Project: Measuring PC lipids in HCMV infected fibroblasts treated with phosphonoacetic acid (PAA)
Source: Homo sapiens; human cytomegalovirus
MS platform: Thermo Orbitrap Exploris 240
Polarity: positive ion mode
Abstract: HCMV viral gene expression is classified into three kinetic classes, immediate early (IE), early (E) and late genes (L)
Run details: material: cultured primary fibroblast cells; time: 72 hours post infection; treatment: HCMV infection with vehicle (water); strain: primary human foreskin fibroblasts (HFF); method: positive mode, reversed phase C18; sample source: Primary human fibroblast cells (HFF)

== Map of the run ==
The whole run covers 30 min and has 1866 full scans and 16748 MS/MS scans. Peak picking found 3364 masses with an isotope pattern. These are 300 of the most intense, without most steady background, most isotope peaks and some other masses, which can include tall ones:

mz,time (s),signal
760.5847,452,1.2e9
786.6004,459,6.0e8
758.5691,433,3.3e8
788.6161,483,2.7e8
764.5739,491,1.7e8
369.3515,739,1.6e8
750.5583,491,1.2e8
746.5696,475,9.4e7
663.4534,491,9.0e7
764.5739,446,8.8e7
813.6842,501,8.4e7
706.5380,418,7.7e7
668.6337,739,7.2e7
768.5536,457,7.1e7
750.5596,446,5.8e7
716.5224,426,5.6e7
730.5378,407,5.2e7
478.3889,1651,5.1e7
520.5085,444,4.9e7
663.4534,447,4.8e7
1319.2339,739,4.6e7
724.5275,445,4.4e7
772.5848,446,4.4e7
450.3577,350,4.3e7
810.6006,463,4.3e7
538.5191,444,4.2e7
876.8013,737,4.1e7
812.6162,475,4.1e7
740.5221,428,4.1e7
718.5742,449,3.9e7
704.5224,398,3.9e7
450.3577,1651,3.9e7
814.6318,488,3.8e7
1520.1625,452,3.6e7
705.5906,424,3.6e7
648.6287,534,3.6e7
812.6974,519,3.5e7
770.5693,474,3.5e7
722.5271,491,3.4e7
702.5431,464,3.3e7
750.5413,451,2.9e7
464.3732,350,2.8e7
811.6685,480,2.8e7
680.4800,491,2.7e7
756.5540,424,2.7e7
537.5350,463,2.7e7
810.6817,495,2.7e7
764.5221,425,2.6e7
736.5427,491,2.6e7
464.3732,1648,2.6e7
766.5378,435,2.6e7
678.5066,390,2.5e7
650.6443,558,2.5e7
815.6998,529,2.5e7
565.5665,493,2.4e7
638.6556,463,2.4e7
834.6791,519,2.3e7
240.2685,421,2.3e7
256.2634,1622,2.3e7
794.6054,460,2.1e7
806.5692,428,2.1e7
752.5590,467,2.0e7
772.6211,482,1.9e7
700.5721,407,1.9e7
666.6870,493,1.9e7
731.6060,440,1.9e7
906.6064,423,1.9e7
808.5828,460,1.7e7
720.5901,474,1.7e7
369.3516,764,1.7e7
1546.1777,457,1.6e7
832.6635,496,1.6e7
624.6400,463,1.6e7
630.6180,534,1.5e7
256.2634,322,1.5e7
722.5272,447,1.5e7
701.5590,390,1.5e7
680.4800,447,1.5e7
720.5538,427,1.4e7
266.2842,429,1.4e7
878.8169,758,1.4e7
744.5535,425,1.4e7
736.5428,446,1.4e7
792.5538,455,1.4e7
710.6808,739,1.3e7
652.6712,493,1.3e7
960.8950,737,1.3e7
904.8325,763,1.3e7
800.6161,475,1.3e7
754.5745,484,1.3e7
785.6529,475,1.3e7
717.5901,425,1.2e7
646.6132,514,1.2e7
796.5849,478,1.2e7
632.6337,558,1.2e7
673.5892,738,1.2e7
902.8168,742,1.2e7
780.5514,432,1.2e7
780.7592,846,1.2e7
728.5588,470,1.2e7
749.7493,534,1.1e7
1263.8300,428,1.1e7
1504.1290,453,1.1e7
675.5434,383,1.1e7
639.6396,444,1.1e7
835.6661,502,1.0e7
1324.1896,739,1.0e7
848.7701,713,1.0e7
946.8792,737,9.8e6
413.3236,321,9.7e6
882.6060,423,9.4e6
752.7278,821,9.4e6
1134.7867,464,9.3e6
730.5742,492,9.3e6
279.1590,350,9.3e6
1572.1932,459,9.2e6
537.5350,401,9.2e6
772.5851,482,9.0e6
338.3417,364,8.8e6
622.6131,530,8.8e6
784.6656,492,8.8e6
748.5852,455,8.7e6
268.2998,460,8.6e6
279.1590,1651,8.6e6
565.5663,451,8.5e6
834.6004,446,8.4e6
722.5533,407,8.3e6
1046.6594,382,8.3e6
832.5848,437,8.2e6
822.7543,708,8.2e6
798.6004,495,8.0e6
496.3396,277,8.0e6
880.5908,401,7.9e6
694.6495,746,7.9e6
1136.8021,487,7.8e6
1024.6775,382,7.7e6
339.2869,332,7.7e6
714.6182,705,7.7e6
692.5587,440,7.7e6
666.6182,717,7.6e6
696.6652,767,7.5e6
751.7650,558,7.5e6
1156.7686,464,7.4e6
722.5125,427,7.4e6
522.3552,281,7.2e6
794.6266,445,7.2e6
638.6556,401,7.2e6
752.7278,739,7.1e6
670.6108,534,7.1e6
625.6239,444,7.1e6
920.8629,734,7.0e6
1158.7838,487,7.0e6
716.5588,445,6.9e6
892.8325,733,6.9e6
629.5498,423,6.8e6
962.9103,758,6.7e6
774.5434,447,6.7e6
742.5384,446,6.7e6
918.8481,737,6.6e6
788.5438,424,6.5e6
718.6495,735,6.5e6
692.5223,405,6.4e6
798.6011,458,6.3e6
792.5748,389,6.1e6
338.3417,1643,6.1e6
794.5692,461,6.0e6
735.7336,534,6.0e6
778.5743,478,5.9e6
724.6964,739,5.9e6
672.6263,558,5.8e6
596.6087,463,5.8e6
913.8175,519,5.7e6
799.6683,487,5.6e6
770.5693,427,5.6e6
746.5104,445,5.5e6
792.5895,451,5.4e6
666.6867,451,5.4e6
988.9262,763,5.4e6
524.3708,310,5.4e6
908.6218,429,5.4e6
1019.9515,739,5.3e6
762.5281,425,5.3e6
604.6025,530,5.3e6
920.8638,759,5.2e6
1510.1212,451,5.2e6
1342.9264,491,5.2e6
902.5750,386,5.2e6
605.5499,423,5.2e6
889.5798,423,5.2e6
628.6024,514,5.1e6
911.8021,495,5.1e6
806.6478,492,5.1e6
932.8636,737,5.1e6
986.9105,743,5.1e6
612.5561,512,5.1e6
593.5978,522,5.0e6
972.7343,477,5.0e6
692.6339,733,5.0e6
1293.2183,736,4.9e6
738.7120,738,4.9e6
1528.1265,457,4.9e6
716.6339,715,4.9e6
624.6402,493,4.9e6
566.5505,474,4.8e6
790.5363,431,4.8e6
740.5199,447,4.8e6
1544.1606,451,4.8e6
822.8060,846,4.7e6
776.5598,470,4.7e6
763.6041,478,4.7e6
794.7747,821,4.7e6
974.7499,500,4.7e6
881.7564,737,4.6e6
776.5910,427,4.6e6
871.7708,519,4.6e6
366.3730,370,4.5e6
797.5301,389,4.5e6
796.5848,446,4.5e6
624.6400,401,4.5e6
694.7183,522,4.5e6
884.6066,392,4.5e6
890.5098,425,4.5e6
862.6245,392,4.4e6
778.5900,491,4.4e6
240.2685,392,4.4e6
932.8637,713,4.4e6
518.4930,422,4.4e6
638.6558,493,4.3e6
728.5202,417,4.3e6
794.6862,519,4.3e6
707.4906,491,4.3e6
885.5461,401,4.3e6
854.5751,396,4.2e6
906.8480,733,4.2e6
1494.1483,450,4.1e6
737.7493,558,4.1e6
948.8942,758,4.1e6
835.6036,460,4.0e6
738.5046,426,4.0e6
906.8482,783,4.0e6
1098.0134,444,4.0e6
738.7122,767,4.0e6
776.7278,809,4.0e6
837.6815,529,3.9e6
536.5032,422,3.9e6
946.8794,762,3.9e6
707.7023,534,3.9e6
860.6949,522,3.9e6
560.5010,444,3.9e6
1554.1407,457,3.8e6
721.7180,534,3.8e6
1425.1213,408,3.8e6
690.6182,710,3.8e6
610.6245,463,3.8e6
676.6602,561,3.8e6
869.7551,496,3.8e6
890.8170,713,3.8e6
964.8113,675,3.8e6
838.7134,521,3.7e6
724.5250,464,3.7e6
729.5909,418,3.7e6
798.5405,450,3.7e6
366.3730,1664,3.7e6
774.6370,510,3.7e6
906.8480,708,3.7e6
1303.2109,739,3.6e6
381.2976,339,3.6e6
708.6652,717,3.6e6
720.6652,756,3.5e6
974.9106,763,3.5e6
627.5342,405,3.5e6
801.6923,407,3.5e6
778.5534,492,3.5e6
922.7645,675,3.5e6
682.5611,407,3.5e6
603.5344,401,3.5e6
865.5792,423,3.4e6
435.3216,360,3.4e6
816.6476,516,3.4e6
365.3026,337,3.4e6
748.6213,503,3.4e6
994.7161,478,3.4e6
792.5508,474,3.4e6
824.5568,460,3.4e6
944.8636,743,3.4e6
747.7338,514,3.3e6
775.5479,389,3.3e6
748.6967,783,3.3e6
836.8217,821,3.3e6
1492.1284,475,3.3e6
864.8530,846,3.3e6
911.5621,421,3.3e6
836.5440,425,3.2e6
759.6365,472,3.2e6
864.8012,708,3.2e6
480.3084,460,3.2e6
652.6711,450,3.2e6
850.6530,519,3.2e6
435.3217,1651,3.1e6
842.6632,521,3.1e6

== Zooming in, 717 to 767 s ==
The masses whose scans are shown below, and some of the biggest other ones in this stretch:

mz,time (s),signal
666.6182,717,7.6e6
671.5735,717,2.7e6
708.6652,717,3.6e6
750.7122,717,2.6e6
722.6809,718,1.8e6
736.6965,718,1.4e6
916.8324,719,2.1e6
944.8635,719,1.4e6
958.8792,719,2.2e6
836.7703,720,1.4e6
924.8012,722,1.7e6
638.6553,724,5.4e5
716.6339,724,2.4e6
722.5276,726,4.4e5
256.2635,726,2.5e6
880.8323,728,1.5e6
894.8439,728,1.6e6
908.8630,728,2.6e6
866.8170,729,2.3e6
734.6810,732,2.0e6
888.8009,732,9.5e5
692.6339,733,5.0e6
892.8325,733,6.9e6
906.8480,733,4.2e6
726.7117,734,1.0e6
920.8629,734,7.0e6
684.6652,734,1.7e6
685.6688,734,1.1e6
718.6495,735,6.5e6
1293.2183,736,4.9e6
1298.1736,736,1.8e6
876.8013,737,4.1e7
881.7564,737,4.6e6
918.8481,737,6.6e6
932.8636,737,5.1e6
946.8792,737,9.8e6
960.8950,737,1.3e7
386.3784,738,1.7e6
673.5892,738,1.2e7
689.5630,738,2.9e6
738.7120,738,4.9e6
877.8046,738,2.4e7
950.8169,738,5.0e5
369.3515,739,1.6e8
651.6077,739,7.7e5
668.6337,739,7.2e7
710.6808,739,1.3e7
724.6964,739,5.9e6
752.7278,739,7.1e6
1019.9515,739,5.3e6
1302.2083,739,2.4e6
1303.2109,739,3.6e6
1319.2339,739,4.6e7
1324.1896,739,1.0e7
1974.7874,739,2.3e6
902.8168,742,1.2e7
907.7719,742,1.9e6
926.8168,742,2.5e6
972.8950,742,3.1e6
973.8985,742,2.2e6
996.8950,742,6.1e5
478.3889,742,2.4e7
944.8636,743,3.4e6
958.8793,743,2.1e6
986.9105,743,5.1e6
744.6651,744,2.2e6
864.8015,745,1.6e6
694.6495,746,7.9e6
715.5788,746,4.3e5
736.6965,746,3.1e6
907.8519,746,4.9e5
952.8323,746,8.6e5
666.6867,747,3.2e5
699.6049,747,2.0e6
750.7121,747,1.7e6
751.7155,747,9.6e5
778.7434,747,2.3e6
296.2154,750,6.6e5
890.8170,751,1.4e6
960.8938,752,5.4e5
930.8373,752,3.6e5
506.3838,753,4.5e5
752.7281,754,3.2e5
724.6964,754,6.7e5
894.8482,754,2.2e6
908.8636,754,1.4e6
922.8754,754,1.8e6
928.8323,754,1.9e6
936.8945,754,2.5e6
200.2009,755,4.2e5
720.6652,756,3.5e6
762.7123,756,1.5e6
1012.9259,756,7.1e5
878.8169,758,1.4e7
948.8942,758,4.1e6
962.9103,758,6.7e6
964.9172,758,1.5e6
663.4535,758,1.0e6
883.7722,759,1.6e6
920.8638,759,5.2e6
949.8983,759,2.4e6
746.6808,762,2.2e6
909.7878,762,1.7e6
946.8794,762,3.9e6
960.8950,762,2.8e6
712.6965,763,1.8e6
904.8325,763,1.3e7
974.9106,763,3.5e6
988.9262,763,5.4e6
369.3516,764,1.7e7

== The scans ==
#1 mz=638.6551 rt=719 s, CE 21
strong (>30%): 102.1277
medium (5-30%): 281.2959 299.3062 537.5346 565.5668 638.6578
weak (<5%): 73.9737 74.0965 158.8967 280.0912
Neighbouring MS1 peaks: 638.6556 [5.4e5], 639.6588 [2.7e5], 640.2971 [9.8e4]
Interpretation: Tentative formulas, best first: C40H84N3O2+ 0.34. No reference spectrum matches.

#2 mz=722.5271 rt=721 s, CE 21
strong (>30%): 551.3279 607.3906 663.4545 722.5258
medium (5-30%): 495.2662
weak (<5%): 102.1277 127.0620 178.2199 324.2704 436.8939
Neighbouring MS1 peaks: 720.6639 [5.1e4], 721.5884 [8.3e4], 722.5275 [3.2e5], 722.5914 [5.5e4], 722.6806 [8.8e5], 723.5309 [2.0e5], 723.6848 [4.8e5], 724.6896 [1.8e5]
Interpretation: Losses from the precursor: C3H9N to 663.4545. No confident formula. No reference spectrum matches. The spectrum may be mixed.

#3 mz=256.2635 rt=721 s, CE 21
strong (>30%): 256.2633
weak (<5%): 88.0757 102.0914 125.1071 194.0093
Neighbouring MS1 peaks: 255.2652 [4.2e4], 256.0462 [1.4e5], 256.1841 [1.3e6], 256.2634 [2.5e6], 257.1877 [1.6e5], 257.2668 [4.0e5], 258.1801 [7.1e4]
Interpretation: The ion is C16H34NO+. May be an in-source fragment.

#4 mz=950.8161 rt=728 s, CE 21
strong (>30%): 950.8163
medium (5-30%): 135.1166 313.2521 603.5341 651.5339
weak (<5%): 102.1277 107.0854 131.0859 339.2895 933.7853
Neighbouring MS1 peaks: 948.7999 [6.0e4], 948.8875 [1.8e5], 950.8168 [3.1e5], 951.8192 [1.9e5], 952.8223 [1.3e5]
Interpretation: The ion is C61H108NO6+.
Peaks: 950.8163: C61H108NO6+ (precursor); 651.5339: C43H71O4+; 603.5341: C39H71O4+; 339.2895: C21H39O3+; 313.2521: C22H33O+; 135.1166: C10H15+; 131.0859: C10H11+; 107.0854: C8H11+

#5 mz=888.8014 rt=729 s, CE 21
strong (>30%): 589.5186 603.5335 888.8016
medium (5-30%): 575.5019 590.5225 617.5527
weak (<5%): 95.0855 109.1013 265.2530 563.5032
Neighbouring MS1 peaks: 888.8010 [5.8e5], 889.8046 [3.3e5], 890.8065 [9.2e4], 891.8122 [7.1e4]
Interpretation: Tentative composition C56H106NO6+.
Peaks: 888.8016: C56H106NO6+ (precursor); 603.5335: C39H71O4+; 589.5186: C38H69O4+; 575.5019: C37H67O4+; 563.5032: C36H67O4+; 109.1013: C8H13+; 95.0855: C7H11+

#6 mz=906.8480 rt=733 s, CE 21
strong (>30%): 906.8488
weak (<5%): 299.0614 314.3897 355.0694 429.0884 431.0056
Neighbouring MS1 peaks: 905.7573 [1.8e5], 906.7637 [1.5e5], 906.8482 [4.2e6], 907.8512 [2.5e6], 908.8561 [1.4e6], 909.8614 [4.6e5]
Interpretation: Tentative composition C57H112NO6+. A better scan would help confirm this.

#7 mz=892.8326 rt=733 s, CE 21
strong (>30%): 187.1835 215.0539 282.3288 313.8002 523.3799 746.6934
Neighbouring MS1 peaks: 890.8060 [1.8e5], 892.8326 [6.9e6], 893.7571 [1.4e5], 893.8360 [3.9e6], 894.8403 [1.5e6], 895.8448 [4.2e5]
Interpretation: Tentative composition C56H110NO6+. A better scan would help confirm this. Much of the strong signal is not assigned to this ion.

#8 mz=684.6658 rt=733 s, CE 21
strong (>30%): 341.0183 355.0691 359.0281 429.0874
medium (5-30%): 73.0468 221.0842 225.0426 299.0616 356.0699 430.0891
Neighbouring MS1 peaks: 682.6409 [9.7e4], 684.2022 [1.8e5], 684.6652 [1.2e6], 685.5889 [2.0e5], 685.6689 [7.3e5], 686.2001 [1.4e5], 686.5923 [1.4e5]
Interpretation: Reads as siloxane background ion.

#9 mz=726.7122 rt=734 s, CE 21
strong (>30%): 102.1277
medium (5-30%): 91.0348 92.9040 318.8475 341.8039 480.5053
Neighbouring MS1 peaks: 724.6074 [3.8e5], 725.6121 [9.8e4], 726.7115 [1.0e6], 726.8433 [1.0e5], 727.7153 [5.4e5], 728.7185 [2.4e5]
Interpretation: Tentative composition C49H92NO2+.

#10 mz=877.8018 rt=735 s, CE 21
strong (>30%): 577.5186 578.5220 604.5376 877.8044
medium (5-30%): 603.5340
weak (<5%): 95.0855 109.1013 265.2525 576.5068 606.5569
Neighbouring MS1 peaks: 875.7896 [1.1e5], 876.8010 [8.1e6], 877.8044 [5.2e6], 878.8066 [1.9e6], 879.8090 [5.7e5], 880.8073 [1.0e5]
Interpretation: The ion is C55H106NO6+. What was isolated is the M+1 isotope of that ion.

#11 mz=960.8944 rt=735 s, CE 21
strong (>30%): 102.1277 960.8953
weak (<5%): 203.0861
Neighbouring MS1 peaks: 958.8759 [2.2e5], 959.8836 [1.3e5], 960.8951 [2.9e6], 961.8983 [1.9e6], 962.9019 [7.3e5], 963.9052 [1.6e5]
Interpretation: Tentative composition C61H118NO6+. A better scan would help confirm this.

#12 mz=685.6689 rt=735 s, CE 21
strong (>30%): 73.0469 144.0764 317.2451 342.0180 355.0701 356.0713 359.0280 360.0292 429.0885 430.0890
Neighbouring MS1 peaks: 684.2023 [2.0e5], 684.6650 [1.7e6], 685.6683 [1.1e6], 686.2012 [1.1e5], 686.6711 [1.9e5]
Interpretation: Reads as siloxane background ion. A better scan would help confirm this.

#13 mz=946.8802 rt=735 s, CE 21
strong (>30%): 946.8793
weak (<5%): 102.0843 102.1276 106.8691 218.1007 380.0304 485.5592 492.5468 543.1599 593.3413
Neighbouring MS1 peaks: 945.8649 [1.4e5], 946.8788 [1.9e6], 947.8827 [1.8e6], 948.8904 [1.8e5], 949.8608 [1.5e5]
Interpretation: Tentative composition C60H116NO6+. A better scan would help confirm this.

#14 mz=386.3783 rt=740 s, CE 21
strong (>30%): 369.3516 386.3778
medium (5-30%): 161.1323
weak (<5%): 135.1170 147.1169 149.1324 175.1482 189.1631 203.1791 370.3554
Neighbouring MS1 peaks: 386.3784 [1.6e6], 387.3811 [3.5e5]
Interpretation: The ion is C27H48N+. Class: Steroids and steroid derivatives.
Peaks: 386.3778: C27H48N+ (precursor); 369.3516: C27H45+ (NH3 lost); 175.1482: C13H19+; 161.1323: C12H17+; 149.1324: C11H17+; 135.1170: C10H15+

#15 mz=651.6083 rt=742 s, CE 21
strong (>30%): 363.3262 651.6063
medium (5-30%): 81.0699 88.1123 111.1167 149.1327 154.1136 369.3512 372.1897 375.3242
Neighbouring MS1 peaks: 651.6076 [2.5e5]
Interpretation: A weak lead: CE 18:1, C45H78O2, [M+H]+. This ion alone may not settle the call.
Peaks: 651.6063: C45H79O2+ (precursor); 369.3512: C27H45+; 363.3262: C24H43O2+; 149.1327: C11H17+; 111.1167: C8H15+; 81.0699: C6H9+

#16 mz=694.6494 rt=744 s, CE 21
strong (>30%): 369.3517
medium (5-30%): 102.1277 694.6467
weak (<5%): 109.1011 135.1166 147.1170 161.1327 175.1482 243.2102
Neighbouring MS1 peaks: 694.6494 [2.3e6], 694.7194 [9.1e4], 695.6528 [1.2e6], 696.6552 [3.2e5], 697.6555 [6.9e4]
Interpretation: The ion is C47H84NO2+. Class: Steroids and steroid derivatives.
Peaks: 694.6467: C47H84NO2+ (precursor); 369.3517: C27H45+; 161.1327: C12H17+

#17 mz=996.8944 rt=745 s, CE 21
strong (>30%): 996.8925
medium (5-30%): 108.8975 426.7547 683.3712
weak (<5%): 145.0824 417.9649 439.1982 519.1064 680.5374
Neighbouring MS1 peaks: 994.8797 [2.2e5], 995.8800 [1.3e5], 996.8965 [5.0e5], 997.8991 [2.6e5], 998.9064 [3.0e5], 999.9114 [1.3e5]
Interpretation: Tentative composition C64H118NO6+. A better scan would help confirm this.

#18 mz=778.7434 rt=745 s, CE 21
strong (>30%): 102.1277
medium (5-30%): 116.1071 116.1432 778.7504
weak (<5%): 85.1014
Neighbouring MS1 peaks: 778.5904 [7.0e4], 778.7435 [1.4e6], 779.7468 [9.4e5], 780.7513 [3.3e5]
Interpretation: Tentative composition C53H96NO2+.
Peaks: 778.7504: C53H96NO2+ (precursor); 85.1014: C6H13+

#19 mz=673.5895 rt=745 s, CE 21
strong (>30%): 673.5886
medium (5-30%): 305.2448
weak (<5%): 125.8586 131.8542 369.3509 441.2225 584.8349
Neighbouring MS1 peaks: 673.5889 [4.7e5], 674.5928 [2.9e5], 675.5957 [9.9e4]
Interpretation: Appears at about the same time as scan 15, and together they fit one molecule, C45H78O2, as [M+H]+ there and [M+Na]+ here. A weak lead: CE 18:1, C45H78O2, [M+Na]+. This ion alone may not settle the call.
Peaks: 673.5886: C45H78NaO2+ (precursor); 369.3509: C27H45+; 305.2448: C18H34NaO2+

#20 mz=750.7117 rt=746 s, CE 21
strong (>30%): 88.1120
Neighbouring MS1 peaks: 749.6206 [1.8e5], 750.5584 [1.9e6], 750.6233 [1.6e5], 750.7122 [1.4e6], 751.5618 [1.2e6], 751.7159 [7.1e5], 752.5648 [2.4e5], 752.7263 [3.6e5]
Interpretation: Tentative composition C51H92NO2+. Class: Steroids and steroid derivatives. The spectrum may be mixed.

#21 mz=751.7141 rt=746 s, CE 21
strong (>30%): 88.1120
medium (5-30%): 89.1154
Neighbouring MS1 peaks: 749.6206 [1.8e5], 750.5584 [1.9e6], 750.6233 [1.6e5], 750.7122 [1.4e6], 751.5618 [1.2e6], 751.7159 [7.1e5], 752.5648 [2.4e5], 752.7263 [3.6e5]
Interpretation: Tentative composition C51H92NO2+. What was isolated is the M+1 isotope of that ion. The spectrum may be mixed.

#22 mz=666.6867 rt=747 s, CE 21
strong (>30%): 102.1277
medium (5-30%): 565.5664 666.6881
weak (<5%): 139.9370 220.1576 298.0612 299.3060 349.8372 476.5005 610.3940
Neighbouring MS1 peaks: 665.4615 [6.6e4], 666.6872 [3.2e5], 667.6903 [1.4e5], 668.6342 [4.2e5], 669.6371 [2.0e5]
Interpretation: Tentative formulas, best first: C42H88N3O2+ 0.49. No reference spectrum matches.

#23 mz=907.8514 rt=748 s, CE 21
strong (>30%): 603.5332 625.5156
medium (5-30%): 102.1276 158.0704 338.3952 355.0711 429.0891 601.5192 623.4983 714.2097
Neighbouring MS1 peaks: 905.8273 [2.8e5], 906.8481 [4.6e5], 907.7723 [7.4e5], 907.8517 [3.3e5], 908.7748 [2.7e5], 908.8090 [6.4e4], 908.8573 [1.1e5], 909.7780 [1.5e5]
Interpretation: Tentative composition C57H112NO6+. What was isolated is the M+1 isotope of that ion. The spectrum may be mixed.

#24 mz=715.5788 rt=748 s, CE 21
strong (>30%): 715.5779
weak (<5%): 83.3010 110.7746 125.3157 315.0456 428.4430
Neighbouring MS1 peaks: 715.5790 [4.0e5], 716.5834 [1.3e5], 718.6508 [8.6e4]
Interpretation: Comes out with scan 16, and the two masses fit one molecule, C47H80O2, as [M+NH4]+ there and [M+K]+ here. That would make the ion C47H80KO2+.

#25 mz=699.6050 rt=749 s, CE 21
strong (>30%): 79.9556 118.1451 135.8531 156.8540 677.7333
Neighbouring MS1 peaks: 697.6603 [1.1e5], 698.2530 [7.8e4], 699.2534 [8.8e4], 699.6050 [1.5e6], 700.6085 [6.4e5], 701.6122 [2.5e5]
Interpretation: Comes out with scan 16, and the two masses fit one molecule, C47H80O2, as [M+NH4]+ there and [M+Na]+ here. That would make the ion C47H80NaO2+.

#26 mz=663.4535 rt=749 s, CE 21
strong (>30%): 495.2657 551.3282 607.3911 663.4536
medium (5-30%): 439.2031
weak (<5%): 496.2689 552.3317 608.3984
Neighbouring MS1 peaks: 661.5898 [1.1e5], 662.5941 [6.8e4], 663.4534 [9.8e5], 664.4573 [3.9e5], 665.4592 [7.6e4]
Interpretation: Likely Tris(2,4-di-tert-butylphenyl)phosphate, CC(C)(C)c1ccc(OP(=O)(Oc2ccc(C(C)(C)C)cc2C(C)(C)C)Oc2ccc(C(C)(C)C)cc2C(C)(C)C)c(C(C)(C)C)c1 (C42H63O4P, [M+H]+). Class: Organic phosphoric acids and derivatives.
Structure candidates for C42H63O4P [M+H]+, most likely first: 81% Tris(2,4-di-tert-butylphenyl)phosphate, CC(C)(C)c1ccc(OP(=O)(Oc2ccc(C(C)(C)C)cc2C(C)(C)C)Oc2ccc(C(C)(C)C)cc2C(C)(C)C)c(C(C)(C)C)c1; 19% something else
Peaks: 663.4536: C42H64O4P+ (precursor); 607.3911: C38H56O4P+ (C4H8 lost); 551.3282: C34H48O4P+; 495.2657: C30H40O4P+; 439.2031: C26H32O4P+

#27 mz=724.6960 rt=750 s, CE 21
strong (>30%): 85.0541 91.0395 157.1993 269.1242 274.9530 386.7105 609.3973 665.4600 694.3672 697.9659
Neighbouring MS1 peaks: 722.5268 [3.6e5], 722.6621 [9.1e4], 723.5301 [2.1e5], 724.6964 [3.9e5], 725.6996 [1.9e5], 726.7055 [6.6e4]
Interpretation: Tentative composition C49H90NO2+. A better scan would help confirm this. Much of the strong signal is not assigned to this ion.

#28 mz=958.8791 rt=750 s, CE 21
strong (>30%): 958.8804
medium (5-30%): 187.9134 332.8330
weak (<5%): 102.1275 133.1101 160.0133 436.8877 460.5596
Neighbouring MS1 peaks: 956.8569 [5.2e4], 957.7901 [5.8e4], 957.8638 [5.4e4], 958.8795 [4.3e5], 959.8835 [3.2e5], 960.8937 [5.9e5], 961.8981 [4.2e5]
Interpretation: Tentative composition C61H116NO6+. A better scan would help confirm this.

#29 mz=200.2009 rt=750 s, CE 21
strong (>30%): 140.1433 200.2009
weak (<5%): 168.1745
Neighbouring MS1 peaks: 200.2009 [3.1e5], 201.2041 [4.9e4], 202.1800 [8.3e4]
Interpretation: C12H26NO+; most likely C12H25NO as [M+H]+. No structure assigned.
Peaks: 200.2009: C12H26NO+ (precursor); 140.1433: C9H18N+ (C3H8O lost)

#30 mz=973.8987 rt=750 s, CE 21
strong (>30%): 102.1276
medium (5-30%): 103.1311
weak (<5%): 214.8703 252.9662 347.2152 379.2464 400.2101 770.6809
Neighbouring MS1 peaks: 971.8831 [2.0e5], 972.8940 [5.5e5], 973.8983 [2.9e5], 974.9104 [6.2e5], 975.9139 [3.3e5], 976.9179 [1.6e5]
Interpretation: Tentative composition C62H118NO6+. What was isolated is the M+1 isotope of that ion.

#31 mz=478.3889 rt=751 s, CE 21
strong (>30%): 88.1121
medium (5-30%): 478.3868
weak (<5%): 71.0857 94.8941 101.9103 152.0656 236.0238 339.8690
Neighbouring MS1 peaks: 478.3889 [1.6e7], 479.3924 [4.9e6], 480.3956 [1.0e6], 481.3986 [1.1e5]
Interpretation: Tentative composition C29H52NO4+.
Peaks: 478.3868: C29H52NO4+ (precursor); 88.1121: C5H14N+

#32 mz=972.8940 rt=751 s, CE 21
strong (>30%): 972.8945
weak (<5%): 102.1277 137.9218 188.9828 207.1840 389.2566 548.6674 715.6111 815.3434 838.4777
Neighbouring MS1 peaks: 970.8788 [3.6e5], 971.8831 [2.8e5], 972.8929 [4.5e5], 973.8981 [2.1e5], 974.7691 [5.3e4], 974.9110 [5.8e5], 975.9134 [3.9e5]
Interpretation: Tentative composition C62H118NO6+. A better scan would help confirm this.

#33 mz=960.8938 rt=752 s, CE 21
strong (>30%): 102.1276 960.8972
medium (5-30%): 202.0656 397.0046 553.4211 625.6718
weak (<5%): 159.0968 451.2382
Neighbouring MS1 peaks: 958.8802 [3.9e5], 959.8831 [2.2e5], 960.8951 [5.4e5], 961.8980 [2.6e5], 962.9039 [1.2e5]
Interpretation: Tentative composition C61H118NO6+. A better scan would help confirm this.

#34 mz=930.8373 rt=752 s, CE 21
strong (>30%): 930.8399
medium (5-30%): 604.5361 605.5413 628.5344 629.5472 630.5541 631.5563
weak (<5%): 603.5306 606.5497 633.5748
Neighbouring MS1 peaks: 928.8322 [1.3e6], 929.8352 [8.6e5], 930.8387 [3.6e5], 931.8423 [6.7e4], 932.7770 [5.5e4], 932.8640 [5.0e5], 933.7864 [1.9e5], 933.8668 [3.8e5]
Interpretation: Tentative composition C59H110NO6+. What was isolated is the M+2 isotope of that ion.

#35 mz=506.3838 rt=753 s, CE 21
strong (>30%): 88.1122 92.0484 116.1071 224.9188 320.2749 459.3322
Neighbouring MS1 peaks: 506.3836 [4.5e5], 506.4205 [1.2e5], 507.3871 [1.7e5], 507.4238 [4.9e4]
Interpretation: Tentative composition C30H52NO5+.

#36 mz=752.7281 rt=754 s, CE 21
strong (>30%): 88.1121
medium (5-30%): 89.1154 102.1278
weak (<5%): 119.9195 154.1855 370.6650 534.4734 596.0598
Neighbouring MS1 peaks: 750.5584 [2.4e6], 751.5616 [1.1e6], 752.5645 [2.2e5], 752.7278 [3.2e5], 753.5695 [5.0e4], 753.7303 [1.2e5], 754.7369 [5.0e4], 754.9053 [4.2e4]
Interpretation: Tentative composition C51H94NO2+. A better scan would help confirm this.

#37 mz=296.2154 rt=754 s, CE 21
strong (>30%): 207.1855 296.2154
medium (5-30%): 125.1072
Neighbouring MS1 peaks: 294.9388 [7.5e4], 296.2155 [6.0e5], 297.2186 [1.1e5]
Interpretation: Tentative composition C16H30N3S+.
Peaks: 296.2154: C16H30N3S+ (precursor); 207.1855: C13H23N2+ (C3H7NS lost); 125.1072: C7H13N2+

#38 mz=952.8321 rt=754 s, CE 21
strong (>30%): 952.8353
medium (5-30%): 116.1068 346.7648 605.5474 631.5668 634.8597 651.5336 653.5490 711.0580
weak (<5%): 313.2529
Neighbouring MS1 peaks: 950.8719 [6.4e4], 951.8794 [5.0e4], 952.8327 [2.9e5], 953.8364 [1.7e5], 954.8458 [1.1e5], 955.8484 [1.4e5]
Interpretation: The ion is C61H110NO6+.

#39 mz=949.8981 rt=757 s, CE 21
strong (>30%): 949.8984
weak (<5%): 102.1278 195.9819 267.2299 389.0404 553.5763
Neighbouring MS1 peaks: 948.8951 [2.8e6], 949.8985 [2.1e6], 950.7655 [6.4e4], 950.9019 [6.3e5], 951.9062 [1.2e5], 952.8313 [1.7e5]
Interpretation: Tentative composition C60H118NO6+. What was isolated is the M+1 isotope of that ion.

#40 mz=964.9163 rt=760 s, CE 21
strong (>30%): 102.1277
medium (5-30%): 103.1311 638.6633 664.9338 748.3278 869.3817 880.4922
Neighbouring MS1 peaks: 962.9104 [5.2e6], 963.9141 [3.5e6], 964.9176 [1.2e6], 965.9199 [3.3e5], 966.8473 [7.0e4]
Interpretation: Tentative composition C61H120NO6+. What was isolated is the M+2 isotope of that ion.

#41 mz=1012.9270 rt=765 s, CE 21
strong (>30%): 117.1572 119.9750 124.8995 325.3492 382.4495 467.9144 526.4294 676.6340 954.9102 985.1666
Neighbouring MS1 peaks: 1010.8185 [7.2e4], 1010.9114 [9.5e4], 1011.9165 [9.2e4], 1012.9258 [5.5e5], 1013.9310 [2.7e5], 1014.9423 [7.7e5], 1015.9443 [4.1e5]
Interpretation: Tentative composition C65H122NO6+. Much of the strong signal is not assigned to this ion.

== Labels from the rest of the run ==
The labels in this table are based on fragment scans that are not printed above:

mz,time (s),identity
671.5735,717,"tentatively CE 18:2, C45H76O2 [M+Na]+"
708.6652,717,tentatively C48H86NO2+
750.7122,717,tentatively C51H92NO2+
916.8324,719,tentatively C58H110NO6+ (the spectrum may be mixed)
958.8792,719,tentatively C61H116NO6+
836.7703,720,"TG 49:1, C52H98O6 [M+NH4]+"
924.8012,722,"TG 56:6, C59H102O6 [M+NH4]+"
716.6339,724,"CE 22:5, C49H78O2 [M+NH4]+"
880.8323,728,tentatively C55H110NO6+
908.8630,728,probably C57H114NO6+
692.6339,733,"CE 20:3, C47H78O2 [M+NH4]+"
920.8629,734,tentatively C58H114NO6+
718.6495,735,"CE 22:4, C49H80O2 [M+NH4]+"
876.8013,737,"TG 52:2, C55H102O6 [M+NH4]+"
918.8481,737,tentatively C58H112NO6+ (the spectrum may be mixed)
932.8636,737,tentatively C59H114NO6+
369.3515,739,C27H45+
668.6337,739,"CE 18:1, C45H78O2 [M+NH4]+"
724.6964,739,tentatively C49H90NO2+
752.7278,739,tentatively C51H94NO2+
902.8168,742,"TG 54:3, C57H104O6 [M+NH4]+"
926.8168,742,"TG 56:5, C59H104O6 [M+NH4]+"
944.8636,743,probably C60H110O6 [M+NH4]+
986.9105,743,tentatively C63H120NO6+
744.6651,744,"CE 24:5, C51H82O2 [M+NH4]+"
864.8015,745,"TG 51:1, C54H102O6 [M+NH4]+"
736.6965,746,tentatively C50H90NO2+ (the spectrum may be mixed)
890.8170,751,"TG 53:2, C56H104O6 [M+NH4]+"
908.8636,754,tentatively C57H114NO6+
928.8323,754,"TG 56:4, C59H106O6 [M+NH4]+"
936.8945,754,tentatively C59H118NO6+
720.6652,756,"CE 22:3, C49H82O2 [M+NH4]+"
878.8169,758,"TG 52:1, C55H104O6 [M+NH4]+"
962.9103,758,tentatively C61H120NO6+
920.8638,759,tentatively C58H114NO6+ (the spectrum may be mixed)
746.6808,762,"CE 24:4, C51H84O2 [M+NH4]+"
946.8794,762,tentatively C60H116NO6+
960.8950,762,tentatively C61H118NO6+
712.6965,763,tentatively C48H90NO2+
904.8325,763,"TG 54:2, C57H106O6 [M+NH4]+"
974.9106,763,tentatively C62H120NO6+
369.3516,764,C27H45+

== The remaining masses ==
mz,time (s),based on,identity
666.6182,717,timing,probably [M+NH4]+ of the molecule that gives 671.5735 (tentatively CE 18:2)
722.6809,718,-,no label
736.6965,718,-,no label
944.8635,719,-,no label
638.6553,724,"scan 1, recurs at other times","no label (perhaps background, or a peak's tail)"
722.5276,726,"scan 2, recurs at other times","no label (perhaps background, or a peak's tail)"
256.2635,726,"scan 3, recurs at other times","probably C16H34NO+ (perhaps background, or a peak's tail)"
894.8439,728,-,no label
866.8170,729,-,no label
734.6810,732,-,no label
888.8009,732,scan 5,tentatively C56H106NO6+
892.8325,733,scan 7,tentatively C56H110NO6+ (the spectrum may be mixed)
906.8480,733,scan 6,tentatively C57H112NO6+
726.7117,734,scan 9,tentatively C49H92NO2+
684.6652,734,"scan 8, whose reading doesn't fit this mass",no label
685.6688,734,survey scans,probably an isotope peak of 684.6652
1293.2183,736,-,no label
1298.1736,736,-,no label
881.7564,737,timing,probably [M+Na]+ of the molecule that gives 876.8013 (TG 52:2)
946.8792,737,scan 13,tentatively C60H116NO6+
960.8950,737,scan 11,tentatively C61H118NO6+
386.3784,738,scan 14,C27H48N+
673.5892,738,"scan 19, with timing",probably [M+Na]+ of the molecule that gives 668.6337 (CE 18:1)
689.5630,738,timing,probably [M+K]+ of the molecule that gives 668.6337 (CE 18:1)
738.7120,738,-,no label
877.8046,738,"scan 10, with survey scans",probably an isotope peak of 876.8013
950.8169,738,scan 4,C61H108NO6+
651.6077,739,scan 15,"tentatively CE 18:1, C45H78O2 [M+H]+"
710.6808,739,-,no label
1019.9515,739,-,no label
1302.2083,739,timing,probably [2M+H]+ of the molecule that gives 668.6337 (CE 18:1)
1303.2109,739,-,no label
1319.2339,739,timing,probably [2M+NH4]+ of the molecule that gives 668.6337 (CE 18:1)
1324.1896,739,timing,probably [2M+Na]+ of the molecule that gives 668.6337 (CE 18:1)
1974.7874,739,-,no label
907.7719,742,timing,probably [M+Na]+ of the molecule that gives 902.8168 (TG 54:3)
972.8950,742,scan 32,tentatively C62H118NO6+
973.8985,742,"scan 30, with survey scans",probably an isotope peak of 972.8950
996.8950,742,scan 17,tentatively C64H118NO6+
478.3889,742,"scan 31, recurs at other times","tentatively C29H52NO4+ (perhaps background, or a peak's tail)"
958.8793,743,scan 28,tentatively C61H116NO6+
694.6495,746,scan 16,"C47H84NO2+, which with 699.6049 and 715.5788 fits [M+NH4]+ of C47H80O2"
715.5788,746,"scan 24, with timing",probably [M+K]+ of the molecule that gives 694.6495 (C47H80O2)
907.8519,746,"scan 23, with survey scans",probably an isotope peak of 906.8494
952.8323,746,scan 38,probably C61H110NO6+
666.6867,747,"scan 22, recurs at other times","no label (perhaps background, or a peak's tail)"
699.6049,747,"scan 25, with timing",probably [M+Na]+ of the molecule that gives 694.6495 (C47H80O2)
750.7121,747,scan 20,tentatively C51H92NO2+ (the spectrum may be mixed)
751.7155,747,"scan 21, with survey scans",probably an isotope peak of 750.7121
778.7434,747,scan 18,tentatively C53H96NO2+
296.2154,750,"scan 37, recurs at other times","tentatively C16H30N3S+ (perhaps background, or a peak's tail)"
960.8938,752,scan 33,tentatively C61H118NO6+
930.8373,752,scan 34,perhaps an isotope peak of C59H110NO6+
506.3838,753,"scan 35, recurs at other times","tentatively C30H52NO5+ (perhaps background, or a peak's tail)"
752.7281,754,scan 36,tentatively C51H94NO2+
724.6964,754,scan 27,tentatively C49H90NO2+ (the spectrum may be mixed)
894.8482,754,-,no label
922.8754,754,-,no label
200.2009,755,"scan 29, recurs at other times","probably C12H25NO [M+H]+ (perhaps background, or a peak's tail)"
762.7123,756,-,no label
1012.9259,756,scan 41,tentatively C65H122NO6+ (the spectrum may be mixed)
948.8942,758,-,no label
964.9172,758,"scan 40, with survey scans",probably an isotope peak of 962.9103
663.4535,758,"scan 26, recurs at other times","likely Tris(2,4-di-tert-butylphenyl)phosphate, C42H63O4P [M+H]+, usually a lab contaminant (perhaps background, or a peak's tail)"
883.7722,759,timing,probably [M+Na]+ of the molecule that gives 878.8169 (TG 52:1)
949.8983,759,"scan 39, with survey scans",probably an isotope peak of 948.8942
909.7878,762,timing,probably [M+Na]+ of the molecule that gives 904.8325 (TG 54:2)
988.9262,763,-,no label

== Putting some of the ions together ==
- At 717 s, 2 masses probably come from one molecule, tentatively CE 18:2 (C45H76O2): 671.5735 [M+Na]+ and 666.6182 [M+NH4]+.
- At 737 s, 2 masses probably come from one molecule, TG 52:2 (C55H102O6): 876.8013 [M+NH4]+ and 881.7564 [M+Na]+.
- At 739 s, 6 masses probably come from one molecule, CE 18:1 (C45H78O2): 668.6337 [M+NH4]+, 673.5892 [M+Na]+, 689.5630 [M+K]+, 1302.2083 [2M+H]+, 1324.1896 [2M+Na]+ and 1319.2339 [2M+NH4]+.
- At 742 s, 2 masses probably come from one molecule, TG 54:3 (C57H104O6): 902.8168 [M+NH4]+ and 907.7719 [M+Na]+.
- At 746 s, 3 masses probably come from one molecule, C47H80O2: 694.6495 [M+NH4]+, 699.6049 [M+Na]+ and 715.5788 [M+K]+.
- At 758 s, 2 masses probably come from one molecule, TG 52:1 (C55H104O6): 878.8169 [M+NH4]+ and 883.7722 [M+Na]+.
- At 763 s, 2 masses probably come from one molecule, TG 54:2 (C57H106O6): 904.8325 [M+NH4]+ and 909.7878 [M+Na]+.